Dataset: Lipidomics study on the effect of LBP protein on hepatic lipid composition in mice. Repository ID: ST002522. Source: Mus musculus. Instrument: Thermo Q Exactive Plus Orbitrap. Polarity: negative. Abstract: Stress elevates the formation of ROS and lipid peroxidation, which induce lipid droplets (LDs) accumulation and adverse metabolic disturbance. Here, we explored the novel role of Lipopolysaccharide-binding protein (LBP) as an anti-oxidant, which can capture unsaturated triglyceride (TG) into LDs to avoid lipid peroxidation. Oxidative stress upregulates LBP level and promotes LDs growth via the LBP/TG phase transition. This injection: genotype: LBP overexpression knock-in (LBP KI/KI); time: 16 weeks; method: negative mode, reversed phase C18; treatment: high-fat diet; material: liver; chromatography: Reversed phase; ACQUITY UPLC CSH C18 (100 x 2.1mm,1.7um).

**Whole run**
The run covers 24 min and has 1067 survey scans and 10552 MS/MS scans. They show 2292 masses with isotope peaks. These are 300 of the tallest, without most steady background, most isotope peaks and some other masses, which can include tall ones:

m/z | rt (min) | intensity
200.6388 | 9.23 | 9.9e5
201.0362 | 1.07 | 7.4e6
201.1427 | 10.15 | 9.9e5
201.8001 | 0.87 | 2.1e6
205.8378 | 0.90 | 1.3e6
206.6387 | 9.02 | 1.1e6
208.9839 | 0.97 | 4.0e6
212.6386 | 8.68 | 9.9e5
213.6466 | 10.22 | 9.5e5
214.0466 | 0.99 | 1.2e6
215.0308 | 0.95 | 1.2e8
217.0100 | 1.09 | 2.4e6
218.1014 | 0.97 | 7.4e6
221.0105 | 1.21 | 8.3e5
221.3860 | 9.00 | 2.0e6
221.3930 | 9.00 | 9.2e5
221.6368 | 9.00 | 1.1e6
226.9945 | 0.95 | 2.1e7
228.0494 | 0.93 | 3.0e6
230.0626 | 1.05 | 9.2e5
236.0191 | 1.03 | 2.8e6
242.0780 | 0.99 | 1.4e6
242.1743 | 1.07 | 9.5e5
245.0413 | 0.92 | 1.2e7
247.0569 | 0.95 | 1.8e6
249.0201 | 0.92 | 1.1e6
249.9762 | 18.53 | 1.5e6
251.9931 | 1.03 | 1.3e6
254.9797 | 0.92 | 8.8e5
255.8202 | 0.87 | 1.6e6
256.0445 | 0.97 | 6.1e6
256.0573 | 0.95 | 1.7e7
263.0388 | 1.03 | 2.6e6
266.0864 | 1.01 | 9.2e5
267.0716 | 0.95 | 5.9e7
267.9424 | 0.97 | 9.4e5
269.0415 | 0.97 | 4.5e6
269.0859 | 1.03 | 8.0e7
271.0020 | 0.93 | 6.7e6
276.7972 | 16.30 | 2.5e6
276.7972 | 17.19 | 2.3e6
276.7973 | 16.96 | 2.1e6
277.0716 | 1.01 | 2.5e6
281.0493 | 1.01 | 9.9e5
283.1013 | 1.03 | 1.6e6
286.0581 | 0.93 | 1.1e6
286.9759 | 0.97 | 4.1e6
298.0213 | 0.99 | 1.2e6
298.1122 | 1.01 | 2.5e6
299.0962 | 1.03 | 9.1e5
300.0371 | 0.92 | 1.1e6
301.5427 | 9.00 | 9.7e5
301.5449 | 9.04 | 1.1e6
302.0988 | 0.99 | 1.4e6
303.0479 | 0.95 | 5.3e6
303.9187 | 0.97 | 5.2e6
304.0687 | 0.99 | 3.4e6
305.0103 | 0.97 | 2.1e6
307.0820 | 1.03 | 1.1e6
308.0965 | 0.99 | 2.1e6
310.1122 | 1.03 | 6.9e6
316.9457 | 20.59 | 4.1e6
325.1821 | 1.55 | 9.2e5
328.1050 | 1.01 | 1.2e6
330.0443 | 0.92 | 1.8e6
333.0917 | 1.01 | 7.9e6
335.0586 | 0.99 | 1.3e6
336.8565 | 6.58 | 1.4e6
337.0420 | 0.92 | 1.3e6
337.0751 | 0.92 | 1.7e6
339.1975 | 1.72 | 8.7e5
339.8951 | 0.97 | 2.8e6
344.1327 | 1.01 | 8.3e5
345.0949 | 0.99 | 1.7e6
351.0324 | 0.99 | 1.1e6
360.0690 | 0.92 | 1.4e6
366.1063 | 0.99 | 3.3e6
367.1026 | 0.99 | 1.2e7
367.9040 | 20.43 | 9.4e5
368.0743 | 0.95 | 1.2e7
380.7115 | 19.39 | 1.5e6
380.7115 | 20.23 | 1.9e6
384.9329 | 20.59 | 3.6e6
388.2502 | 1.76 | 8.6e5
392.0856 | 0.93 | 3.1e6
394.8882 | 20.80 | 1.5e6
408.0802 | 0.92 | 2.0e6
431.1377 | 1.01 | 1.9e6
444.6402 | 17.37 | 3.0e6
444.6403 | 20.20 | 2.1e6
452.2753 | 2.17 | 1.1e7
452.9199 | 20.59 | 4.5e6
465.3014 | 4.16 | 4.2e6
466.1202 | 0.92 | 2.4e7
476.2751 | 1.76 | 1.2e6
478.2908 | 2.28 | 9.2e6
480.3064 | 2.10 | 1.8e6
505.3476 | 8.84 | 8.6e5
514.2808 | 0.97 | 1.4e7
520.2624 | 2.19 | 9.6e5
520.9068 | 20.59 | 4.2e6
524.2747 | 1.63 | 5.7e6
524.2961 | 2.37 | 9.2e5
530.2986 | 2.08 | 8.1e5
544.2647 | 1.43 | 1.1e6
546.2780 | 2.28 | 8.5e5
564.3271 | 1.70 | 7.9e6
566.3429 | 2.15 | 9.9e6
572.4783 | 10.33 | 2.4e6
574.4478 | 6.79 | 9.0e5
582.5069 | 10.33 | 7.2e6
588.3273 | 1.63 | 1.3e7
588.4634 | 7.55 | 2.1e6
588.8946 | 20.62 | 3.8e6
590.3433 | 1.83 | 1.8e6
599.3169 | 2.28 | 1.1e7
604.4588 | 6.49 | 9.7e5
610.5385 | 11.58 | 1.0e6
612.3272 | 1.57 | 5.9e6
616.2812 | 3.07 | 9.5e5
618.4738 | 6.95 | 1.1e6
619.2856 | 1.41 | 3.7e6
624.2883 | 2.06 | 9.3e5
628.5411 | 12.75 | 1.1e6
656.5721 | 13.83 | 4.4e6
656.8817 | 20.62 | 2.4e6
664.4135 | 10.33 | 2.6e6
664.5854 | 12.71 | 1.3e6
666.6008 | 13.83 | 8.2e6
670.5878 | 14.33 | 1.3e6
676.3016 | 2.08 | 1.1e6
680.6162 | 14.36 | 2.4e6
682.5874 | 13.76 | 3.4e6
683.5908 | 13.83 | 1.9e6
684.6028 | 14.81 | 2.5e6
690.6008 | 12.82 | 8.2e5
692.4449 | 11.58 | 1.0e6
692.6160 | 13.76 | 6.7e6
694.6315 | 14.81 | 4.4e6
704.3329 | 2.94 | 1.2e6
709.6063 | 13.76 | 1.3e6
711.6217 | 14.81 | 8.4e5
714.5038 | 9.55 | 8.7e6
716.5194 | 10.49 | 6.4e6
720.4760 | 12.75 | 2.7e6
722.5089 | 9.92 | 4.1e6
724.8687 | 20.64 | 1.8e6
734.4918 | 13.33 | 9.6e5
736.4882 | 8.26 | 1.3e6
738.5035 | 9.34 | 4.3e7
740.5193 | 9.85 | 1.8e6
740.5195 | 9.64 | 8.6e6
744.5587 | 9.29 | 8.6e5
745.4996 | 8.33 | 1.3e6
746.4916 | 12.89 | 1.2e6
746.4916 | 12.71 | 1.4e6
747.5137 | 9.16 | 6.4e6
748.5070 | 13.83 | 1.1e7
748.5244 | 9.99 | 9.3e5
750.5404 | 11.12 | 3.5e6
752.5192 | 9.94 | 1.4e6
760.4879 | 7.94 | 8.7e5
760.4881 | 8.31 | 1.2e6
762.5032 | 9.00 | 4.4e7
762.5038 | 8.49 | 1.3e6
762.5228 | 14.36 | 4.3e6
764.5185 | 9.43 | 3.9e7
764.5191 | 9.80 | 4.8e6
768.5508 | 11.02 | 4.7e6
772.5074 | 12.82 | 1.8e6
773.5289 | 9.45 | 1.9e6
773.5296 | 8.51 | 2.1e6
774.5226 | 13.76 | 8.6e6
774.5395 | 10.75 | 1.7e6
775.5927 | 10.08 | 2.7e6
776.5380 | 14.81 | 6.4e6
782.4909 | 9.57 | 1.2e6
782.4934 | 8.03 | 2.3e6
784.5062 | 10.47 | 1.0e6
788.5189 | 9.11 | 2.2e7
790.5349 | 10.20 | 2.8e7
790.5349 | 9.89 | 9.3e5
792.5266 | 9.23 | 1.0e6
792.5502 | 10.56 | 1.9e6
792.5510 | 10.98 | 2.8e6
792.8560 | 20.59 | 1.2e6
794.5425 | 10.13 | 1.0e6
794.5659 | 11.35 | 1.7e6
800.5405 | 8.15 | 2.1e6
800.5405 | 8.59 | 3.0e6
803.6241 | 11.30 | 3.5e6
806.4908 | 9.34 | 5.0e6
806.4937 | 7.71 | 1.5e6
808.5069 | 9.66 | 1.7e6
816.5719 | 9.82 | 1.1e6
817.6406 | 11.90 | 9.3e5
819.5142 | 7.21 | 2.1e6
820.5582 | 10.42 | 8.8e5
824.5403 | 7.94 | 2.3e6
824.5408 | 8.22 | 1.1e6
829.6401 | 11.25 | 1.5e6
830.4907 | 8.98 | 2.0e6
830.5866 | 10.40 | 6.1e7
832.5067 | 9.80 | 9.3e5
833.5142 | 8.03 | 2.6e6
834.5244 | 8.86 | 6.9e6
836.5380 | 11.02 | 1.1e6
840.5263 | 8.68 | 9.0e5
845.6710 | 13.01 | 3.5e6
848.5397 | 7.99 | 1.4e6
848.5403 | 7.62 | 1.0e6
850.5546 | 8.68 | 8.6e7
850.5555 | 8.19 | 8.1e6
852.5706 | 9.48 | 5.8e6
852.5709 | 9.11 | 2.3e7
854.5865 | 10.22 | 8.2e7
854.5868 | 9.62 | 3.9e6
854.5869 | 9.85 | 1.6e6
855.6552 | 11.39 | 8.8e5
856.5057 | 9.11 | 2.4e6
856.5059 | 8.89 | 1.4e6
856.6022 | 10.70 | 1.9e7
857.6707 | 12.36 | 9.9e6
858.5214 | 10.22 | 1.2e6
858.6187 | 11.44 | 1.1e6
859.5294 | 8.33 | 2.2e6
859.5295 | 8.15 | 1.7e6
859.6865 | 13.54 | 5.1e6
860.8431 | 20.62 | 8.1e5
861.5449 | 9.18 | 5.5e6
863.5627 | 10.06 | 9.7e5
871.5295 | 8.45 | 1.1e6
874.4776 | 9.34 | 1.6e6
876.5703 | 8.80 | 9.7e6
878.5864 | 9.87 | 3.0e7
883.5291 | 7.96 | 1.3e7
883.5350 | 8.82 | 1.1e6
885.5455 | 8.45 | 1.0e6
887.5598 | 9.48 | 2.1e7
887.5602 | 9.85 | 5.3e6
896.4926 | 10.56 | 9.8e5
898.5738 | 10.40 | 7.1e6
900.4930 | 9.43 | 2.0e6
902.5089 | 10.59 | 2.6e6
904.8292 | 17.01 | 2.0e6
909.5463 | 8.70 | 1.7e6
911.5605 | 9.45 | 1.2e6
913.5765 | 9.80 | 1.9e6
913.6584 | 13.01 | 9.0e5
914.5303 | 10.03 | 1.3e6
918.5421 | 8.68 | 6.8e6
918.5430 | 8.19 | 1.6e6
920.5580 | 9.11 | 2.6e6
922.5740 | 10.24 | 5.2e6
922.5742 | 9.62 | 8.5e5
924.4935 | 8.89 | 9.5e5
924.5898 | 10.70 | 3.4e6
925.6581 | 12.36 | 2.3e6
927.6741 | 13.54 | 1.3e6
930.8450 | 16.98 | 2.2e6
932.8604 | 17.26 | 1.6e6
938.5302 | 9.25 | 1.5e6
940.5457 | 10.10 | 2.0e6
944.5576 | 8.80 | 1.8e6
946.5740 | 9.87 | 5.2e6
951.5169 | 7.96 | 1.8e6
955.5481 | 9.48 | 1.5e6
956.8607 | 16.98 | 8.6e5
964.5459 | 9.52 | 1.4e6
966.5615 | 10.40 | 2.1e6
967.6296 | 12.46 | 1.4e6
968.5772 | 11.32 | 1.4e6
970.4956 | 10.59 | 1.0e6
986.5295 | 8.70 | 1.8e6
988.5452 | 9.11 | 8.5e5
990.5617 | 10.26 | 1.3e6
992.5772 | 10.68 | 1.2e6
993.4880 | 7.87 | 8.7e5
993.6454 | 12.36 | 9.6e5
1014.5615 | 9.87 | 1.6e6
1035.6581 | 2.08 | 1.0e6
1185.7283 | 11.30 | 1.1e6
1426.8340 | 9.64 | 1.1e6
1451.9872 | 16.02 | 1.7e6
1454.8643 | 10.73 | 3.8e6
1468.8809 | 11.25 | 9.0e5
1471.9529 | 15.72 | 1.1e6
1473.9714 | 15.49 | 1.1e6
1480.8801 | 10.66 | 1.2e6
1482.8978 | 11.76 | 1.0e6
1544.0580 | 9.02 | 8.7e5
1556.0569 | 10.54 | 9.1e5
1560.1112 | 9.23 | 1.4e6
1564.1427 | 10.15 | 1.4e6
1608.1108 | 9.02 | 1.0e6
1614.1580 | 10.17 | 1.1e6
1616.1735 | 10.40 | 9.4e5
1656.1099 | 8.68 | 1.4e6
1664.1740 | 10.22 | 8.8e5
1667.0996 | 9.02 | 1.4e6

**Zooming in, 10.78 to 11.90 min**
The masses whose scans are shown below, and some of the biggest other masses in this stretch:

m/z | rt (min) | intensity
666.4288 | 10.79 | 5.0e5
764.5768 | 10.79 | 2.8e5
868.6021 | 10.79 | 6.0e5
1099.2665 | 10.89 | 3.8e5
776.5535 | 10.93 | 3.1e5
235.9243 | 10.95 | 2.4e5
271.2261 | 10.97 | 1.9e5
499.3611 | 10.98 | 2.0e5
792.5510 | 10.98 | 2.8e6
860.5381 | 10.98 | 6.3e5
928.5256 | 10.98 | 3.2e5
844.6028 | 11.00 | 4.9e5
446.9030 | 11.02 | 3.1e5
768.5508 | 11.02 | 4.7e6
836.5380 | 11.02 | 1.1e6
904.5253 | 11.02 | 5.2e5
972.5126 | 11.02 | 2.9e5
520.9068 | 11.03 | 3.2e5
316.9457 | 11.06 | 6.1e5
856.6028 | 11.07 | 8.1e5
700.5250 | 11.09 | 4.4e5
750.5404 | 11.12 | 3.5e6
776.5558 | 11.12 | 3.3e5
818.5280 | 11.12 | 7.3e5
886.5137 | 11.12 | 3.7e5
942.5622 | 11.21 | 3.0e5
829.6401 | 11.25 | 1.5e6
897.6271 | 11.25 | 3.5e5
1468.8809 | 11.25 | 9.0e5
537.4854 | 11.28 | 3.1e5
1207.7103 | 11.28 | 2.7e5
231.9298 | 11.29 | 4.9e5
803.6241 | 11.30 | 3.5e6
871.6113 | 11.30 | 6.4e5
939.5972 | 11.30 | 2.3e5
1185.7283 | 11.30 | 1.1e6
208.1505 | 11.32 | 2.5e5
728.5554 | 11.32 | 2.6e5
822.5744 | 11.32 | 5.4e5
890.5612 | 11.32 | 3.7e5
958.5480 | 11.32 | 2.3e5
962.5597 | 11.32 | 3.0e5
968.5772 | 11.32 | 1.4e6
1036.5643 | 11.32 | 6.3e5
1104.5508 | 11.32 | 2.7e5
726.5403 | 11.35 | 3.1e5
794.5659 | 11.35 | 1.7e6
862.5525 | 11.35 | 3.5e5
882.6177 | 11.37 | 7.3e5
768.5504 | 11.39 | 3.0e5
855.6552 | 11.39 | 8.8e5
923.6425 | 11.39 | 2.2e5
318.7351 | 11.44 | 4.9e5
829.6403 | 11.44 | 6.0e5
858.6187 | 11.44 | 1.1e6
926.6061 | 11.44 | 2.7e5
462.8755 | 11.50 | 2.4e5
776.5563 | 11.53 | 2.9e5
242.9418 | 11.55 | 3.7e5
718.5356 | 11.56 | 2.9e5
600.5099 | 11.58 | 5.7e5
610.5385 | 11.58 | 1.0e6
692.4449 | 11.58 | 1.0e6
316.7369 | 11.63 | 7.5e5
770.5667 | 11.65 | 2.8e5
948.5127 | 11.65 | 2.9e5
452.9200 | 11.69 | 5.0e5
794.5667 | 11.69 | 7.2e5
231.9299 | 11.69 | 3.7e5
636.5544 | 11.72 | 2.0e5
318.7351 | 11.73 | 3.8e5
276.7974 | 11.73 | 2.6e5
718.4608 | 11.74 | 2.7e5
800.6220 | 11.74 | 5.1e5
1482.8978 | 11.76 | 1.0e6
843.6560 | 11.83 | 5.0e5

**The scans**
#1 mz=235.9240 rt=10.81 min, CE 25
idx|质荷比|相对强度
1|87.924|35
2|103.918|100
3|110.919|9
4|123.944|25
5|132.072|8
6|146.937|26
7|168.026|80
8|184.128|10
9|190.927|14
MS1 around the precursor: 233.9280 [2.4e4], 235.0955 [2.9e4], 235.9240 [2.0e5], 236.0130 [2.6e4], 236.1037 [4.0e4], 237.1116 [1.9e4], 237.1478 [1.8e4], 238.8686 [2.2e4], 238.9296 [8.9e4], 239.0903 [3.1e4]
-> Likely inorganic or metal-containing ion.

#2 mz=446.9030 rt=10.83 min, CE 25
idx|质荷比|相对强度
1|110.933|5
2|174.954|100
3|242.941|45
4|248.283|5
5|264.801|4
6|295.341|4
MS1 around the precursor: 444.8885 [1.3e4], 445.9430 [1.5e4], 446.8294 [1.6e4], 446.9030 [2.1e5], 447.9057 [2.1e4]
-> Likely inorganic or metal-containing ion.

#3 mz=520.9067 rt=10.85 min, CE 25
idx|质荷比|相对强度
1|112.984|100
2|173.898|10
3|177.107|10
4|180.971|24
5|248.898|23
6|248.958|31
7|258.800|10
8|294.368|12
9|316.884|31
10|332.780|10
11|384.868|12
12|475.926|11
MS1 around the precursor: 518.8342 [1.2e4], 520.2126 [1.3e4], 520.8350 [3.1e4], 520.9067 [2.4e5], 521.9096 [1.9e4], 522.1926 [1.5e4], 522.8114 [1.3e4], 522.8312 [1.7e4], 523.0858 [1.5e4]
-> Likely inorganic or metal-containing ion.

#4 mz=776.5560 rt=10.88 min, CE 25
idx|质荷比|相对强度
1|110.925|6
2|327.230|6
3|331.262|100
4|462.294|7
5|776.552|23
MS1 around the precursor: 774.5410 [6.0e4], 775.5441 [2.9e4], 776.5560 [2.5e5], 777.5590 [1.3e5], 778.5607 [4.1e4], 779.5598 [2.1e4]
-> Likely the lipid PE O-40:6 (C45H80NO7P, [M-H]-).
Assigned peaks: 776.552 = C45H79NO7P- (precursor); 331.262 = C22H35O2-; 327.230 = C22H31O2-

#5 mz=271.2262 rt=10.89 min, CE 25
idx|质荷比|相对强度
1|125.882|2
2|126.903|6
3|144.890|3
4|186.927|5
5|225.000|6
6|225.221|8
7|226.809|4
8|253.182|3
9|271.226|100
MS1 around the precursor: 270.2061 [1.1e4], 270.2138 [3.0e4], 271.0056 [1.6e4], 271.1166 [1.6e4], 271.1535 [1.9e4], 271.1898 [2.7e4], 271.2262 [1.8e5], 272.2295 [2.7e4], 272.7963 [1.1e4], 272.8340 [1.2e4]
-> Tentative composition C16H31O3-.

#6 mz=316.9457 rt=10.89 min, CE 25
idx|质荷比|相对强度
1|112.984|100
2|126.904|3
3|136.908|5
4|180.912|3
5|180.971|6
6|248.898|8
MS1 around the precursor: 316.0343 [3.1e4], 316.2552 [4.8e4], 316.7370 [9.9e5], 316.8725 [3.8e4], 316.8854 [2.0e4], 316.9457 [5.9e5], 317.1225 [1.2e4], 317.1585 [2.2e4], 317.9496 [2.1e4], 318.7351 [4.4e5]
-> Likely inorganic or metal-containing ion. The spectrum may be mixed.

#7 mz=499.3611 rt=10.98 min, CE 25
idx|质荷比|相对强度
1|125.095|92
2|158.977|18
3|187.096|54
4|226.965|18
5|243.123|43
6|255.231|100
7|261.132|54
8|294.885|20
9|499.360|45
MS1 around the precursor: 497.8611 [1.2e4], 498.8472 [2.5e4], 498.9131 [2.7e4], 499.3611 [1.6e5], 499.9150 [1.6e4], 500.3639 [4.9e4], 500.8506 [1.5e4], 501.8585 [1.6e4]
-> The ion is C28H51O7-. Likely class: Glycerolipids.
Assigned peaks: 499.360 = C28H51O7- (precursor); 261.132 = C12H21O6-; 255.231 = C16H31O2-; 187.096 = C9H15O4-; 125.095 = C8H13O-

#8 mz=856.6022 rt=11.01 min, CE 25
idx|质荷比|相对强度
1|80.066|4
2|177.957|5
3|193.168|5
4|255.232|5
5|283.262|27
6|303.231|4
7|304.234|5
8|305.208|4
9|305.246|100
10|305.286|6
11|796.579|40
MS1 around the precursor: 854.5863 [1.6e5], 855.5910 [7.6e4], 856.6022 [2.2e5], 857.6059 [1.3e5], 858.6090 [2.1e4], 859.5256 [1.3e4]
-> Fragments are those of a phosphatidylcholine. Mass fits PC 18:0_20:3, C46H86NO8P, as [M+HCOO]-. Double-bond positions are not determined.
Assigned peaks: 796.579 = C45H83NO8P- (loss of C2H4O2); 305.246 = C20H33O2-; 303.231 = C20H31O2-; 283.262 = C18H35O2-; 255.232 = C16H31O2-

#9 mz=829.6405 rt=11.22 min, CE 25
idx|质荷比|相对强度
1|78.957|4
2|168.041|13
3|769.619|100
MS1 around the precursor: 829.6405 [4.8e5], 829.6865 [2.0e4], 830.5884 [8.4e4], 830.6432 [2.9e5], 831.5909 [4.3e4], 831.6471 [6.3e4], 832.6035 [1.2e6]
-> SM 40:2;O2, C45H89N2O6P, [M+HCOO]-; sphingomyelin by its class-specific fragments.
Assigned peaks: 769.619 = C44H86N2O6P- (loss of C2H4O2); 168.041 = C4H11NO4P-

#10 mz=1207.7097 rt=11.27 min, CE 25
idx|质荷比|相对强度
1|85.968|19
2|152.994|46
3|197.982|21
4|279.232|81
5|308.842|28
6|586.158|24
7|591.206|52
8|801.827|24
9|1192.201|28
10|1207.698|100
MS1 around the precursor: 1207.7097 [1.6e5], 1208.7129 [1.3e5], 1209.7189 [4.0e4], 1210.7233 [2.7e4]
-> Tentative composition C63H110NaO16P2-. Another ion of the same compound would help confirm this.

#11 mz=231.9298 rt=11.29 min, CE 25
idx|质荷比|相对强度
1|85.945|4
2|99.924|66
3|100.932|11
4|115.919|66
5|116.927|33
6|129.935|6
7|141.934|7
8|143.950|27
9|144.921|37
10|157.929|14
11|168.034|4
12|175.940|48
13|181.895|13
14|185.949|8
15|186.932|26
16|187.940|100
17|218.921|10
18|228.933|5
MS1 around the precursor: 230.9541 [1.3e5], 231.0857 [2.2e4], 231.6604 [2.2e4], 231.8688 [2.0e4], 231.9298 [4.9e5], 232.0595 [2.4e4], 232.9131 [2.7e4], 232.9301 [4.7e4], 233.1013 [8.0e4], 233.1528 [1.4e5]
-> Likely inorganic or metal-containing ion.

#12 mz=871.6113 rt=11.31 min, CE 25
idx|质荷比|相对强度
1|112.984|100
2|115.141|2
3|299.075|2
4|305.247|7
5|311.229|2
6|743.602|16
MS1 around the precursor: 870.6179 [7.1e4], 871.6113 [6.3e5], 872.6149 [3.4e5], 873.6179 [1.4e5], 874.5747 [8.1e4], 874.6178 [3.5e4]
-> The ion is C45H89N2NaO10P-. Another ion of the same compound would help confirm this.
Assigned peaks: 743.602 = C42H84N2O6P- (loss of C3H5NaO4); 112.984 = C2H2NaO4-

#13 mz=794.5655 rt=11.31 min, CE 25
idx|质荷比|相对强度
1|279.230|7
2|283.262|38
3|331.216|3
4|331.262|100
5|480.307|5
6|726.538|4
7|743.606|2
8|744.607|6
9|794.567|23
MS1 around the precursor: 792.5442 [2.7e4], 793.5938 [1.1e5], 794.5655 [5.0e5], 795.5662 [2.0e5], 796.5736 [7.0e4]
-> Lipid: PE 18:0_22:4 (C45H82NO8P, [M-H]-).
Assigned peaks: 794.567 = C45H81NO8P- (precursor); 726.538 = C41H77NO7P- (loss of C4H4O); 480.307 = C23H47NO7P-; 331.262 = C22H35O2-; 283.262 = C18H35O2-

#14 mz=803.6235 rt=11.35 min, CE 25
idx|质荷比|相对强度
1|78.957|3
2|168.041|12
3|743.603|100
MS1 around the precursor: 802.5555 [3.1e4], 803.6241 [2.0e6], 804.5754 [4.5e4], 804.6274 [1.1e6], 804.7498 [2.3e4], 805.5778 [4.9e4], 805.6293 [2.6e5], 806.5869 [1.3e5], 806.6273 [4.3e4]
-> [M+HCOO]- of SM 38:1;O2, C43H87N2O6P.
Assigned peaks: 743.603 = C42H84N2O6P- (loss of C2H4O2); 168.041 = C4H11NO4P-

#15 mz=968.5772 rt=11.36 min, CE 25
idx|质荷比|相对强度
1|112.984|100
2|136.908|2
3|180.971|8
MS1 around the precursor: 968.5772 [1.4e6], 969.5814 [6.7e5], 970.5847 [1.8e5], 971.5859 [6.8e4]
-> Tentative composition C49H86F3NO12P-. Another ion of the same compound would help confirm this.
Assigned peaks: 180.971 = CH4F2O6P-

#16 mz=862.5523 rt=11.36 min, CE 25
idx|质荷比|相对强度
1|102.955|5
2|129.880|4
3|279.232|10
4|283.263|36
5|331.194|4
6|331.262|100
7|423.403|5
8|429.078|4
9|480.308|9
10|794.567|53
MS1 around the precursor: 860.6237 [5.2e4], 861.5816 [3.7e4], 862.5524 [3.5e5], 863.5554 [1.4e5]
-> Appears at about the same time as scan 13, and the two masses fit one molecule, C45H82NO8P, as [M-H]- there and [M-H+HCOONa]- here. Likely the lipid PE 40:4 (C45H82NO8P, [M-H+HCOONa]-). Another ion of the same compound would help confirm this.
Assigned peaks: 794.567 = C45H81NO8P- (loss of CHNaO2); 331.262 = C22H35O2-; 279.232 = C18H31O2-; 102.955 = HNaO3P-

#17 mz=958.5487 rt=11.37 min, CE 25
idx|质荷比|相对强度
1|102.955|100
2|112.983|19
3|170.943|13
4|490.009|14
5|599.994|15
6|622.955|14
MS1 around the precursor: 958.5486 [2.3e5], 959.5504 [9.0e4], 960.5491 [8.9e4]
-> Comes out with scan 15, and together they fit one molecule, C48H85F3NO10P, as [M+HCOO]- there and [M+Cl]- here. From this scan alone: Tentative composition C52H80NO15-. This scan alone may not settle the call. Some main peaks are unassigned, so the spectrum may be mixed.

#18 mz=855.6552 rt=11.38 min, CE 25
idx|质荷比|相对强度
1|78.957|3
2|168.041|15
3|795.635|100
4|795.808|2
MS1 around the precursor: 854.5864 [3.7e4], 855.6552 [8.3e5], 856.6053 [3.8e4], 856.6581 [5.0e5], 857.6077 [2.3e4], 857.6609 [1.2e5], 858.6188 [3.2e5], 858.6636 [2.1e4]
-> [M+HCOO]- of SM 42:3;O2, C47H91N2O6P (rule-based lipid annotation). Only the total of carbons and double bonds is known.
Assigned peaks: 795.635 = C46H88N2O6P- (loss of C2H4O2); 168.041 = C4H11NO4P-

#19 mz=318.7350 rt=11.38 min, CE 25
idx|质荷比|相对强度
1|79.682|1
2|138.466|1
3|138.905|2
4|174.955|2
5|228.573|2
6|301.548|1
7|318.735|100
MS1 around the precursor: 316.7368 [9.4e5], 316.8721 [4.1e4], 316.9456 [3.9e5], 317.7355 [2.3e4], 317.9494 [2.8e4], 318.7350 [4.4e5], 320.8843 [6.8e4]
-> Likely inorganic or metal-containing ion. This scan alone may not settle the call.

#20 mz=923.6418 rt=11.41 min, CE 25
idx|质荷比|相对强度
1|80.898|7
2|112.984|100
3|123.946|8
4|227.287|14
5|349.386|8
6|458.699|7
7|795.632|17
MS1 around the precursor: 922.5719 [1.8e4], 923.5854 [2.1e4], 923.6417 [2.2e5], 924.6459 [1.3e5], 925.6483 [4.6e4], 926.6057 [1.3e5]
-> Appears at about the same time as scan 18, and the two masses fit one molecule, C47H91N2O6P, as [M+HCOO]- there and [M+HCOO+HCOONa]- here. The ion is then C49H93N2NaO10P-.
Assigned peaks: 112.984 = C2H2NaO4-

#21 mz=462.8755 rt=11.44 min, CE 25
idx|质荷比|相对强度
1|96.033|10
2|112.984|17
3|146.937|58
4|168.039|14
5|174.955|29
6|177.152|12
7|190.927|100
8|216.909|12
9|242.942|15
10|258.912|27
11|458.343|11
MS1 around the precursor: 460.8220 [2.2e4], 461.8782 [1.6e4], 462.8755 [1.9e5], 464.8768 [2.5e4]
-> Likely inorganic or metal-containing ion.

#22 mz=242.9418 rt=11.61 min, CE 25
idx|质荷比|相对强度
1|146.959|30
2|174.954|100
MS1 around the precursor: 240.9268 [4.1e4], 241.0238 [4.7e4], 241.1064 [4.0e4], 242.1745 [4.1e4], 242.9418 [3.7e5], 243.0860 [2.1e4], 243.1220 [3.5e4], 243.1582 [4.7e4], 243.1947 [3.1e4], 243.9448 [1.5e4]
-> Likely inorganic or metal-containing ion. This scan alone may not settle the call.

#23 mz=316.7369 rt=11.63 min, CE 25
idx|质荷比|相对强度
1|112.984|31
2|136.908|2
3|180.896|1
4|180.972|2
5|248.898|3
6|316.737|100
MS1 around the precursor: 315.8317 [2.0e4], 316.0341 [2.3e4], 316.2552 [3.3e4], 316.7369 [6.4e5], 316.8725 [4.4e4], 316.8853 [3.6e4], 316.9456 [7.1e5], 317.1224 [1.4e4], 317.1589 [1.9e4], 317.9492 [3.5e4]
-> Likely inorganic or metal-containing ion. The spectrum may be mixed.

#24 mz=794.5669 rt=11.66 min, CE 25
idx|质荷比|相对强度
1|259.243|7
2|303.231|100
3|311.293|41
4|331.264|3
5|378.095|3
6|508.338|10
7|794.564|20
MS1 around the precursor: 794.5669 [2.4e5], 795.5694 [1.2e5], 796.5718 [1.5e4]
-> Likely formula C45H82NO8P ([M-H]-, ion C45H81NO8P-). Likely class: Glycerophospholipids.
Assigned peaks: 794.564 = C45H81NO8P- (precursor); 508.338 = C25H51NO7P-; 311.293 = C20H39O2-; 303.231 = C20H31O2-

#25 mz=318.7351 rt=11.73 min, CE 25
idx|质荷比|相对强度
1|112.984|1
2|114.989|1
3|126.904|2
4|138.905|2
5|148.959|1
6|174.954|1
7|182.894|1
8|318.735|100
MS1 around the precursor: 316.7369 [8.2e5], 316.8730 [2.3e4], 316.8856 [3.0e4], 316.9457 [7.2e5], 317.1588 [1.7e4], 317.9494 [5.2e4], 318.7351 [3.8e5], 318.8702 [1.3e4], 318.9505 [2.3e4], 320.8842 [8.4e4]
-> Likely inorganic or metal-containing ion.

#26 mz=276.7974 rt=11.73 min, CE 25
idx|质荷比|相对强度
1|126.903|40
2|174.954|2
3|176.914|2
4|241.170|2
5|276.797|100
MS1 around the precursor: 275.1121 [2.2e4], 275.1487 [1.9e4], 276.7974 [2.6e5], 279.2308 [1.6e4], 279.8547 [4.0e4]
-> Likely inorganic or metal-containing ion.

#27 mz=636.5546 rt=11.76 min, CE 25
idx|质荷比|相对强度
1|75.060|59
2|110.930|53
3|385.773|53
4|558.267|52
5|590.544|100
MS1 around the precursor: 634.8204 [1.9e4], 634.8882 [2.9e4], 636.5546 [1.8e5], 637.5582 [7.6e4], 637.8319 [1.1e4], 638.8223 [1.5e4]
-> Tentative composition C39H74NO5-. Some main peaks are unassigned, so the spectrum may be mixed.

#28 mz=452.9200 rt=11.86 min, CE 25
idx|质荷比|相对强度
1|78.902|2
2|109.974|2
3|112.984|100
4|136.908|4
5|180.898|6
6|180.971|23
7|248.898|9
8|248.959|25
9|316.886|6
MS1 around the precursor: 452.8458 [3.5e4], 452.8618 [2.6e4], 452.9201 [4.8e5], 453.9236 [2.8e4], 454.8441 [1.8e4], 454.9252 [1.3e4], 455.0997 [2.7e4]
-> Likely inorganic or metal-containing ion.

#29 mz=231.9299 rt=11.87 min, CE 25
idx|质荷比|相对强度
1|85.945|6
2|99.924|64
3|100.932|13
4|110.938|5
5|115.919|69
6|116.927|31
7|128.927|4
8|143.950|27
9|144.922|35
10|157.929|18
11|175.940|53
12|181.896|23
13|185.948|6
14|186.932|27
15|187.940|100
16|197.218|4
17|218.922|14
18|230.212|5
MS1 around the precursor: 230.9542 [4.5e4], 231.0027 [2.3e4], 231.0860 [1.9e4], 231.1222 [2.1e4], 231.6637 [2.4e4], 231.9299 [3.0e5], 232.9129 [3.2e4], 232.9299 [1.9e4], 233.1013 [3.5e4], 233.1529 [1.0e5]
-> Likely inorganic or metal-containing ion.

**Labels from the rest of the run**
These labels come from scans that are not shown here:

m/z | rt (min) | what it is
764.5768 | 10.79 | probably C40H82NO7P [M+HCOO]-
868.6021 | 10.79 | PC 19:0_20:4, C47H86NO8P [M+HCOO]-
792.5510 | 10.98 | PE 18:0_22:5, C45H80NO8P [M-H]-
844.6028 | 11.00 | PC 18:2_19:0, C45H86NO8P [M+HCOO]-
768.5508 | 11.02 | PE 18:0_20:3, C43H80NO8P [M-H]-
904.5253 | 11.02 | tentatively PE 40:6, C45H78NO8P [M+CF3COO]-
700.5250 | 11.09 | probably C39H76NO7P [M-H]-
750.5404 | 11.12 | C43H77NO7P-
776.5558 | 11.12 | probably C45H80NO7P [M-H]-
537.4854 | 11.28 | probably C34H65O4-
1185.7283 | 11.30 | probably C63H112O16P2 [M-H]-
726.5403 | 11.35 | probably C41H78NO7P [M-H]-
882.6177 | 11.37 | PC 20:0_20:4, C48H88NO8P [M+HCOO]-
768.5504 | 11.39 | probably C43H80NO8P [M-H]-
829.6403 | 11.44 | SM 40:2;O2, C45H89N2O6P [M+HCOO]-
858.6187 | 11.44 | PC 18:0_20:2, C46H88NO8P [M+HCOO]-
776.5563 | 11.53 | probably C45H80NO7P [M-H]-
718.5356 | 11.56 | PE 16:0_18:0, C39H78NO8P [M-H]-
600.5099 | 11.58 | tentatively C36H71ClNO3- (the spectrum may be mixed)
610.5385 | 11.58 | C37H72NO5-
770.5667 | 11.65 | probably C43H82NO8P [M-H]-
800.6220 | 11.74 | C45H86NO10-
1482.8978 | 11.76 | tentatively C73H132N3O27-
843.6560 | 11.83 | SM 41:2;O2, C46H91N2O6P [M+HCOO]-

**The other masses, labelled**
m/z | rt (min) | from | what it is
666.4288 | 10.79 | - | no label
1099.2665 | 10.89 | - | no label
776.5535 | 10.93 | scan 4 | likely PE O-40:6, C45H80NO7P [M-H]-
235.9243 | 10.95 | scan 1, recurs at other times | probably an inorganic or metal-containing ion (perhaps background, or a peak's tail)
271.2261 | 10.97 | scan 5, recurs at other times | tentatively C16H31O3- (perhaps background, or a peak's tail)
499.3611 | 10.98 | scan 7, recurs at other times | C28H51O7- (perhaps background, or a peak's tail)
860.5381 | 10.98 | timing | probably [M-H+HCOONa]- of the molecule that gives 792.5510 (PE 18:0_22:5)
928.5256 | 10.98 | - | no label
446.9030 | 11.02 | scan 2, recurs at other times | probably an inorganic or metal-containing ion (perhaps background, or a peak's tail)
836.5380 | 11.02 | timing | probably [M-H+HCOONa]- of the molecule that gives 768.5508 (PE 18:0_20:3)
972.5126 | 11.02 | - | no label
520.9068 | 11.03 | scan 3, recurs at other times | probably an inorganic or metal-containing ion (perhaps background, or a peak's tail)
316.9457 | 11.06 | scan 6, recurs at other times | probably an inorganic or metal-containing ion (perhaps background, or a peak's tail)
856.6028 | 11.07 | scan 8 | PC 18:0_20:3, C46H86NO8P [M+HCOO]-
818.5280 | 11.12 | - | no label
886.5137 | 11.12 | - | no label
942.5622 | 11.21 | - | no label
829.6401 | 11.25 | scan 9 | SM 40:2;O2, C45H89N2O6P [M+HCOO]-
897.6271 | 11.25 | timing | probably [M+HCOO+HCOONa]- of the molecule that gives 829.6401 (SM 40:2;O2)
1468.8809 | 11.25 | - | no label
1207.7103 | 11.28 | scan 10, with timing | probably [M+Na-2H]- of the molecule that gives 1185.7283 (C63H112O16P2)
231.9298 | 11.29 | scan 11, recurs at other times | probably an inorganic or metal-containing ion (perhaps background, or a peak's tail)
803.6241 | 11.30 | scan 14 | SM 38:1;O2, C43H87N2O6P [M+HCOO]-
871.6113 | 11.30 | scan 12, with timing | probably [M+HCOO+HCOONa]- of the molecule that gives 803.6241 (SM 38:1;O2)
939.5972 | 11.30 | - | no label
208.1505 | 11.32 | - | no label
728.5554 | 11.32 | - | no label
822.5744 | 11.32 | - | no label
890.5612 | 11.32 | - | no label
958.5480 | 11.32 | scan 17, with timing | tentatively C52H80NO15- (the spectrum may be mixed), though it may just be [M+Cl]- of the molecule that gives 968.5772 (tentatively C48H85F3NO10P)
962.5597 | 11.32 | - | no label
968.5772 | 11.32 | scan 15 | tentatively C49H86F3NO12P-, which with 1036.5643 fits [M+HCOO]- of C48H85F3NO10P
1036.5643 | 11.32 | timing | probably [M+HCOO+HCOONa]- of the molecule that gives 968.5772 (tentatively C48H85F3NO10P)
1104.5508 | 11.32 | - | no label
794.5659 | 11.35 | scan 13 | PE 18:0_22:4, C45H82NO8P [M-H]-
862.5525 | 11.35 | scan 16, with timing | probably [M-H+HCOONa]- of the molecule that gives 794.5659 (PE 18:0_22:4)
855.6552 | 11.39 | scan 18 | SM 42:3;O2, C47H91N2O6P [M+HCOO]-
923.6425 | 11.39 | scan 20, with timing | probably [M+HCOO+HCOONa]- of the molecule that gives 855.6552 (SM 42:3;O2)
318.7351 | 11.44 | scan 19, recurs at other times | probably an inorganic or metal-containing ion (perhaps background, or a peak's tail)
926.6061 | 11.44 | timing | probably [M+HCOO+HCOONa]- of the molecule that gives 858.6187 (PC 18:0_20:2)
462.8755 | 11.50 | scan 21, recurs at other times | probably an inorganic or metal-containing ion (perhaps background, or a peak's tail)
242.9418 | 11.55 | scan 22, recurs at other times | probably an inorganic or metal-containing ion (perhaps background, or a peak's tail)
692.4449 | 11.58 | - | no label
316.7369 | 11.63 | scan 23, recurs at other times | probably an inorganic or metal-containing ion (perhaps background, or a peak's tail)
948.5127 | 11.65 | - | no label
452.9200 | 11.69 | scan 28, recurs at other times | probably an inorganic or metal-containing ion (perhaps background, or a peak's tail)
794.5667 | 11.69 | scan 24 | probably C45H82NO8P [M-H]-
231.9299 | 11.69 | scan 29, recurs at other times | probably an inorganic or metal-containing ion (perhaps background, or a peak's tail)
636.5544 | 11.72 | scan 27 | tentatively C39H74NO5- (the spectrum may be mixed)
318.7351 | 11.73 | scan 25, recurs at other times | probably an inorganic or metal-containing ion (perhaps background, or a peak's tail)
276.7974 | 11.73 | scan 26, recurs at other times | probably an inorganic or metal-containing ion (perhaps background, or a peak's tail)
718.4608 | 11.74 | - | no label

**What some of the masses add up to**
- At 10.98 min, 2 masses probably come from one molecule, PE 18:0_22:5 (C45H80NO8P): 792.5510 [M-H]- and 860.5381 [M-H+HCOONa]-.
- At 11.02 min, 2 masses probably come from one molecule, PE 18:0_20:3 (C43H80NO8P): 768.5508 [M-H]- and 836.5380 [M-H+HCOONa]-.
- At 11.25 min, 2 masses probably come from one molecule, SM 40:2;O2 (C45H89N2O6P): 829.6401 [M+HCOO]- and 897.6271 [M+HCOO+HCOONa]-.
- At 11.30 min, 2 masses probably come from one molecule, SM 38:1;O2 (C43H87N2O6P): 803.6241 [M+HCOO]- and 871.6113 [M+HCOO+HCOONa]-.
- At 11.30 min, 2 masses probably come from one molecule, C63H112O16P2: 1185.7283 [M-H]- and 1207.7103 [M+Na-2H]-.
- At 11.32 min, 2 masses probably come from one molecule, C48H85F3NO10P: 968.5772 [M+HCOO]- and 1036.5643 [M+HCOO+HCOONa]-.
- At 11.35 min, 2 masses probably come from one molecule, PE 18:0_22:4 (C45H82NO8P): 794.5659 [M-H]- and 862.5525 [M-H+HCOONa]-.
- At 11.39 min, 2 masses probably come from one molecule, SM 42:3;O2 (C47H91N2O6P): 855.6552 [M+HCOO]- and 923.6425 [M+HCOO+HCOONa]-.
- At 11.44 min, 2 masses probably come from one molecule, PC 18:0_20:2 (C46H88NO8P): 858.6187 [M+HCOO]- and 926.6061 [M+HCOO+HCOONa]-.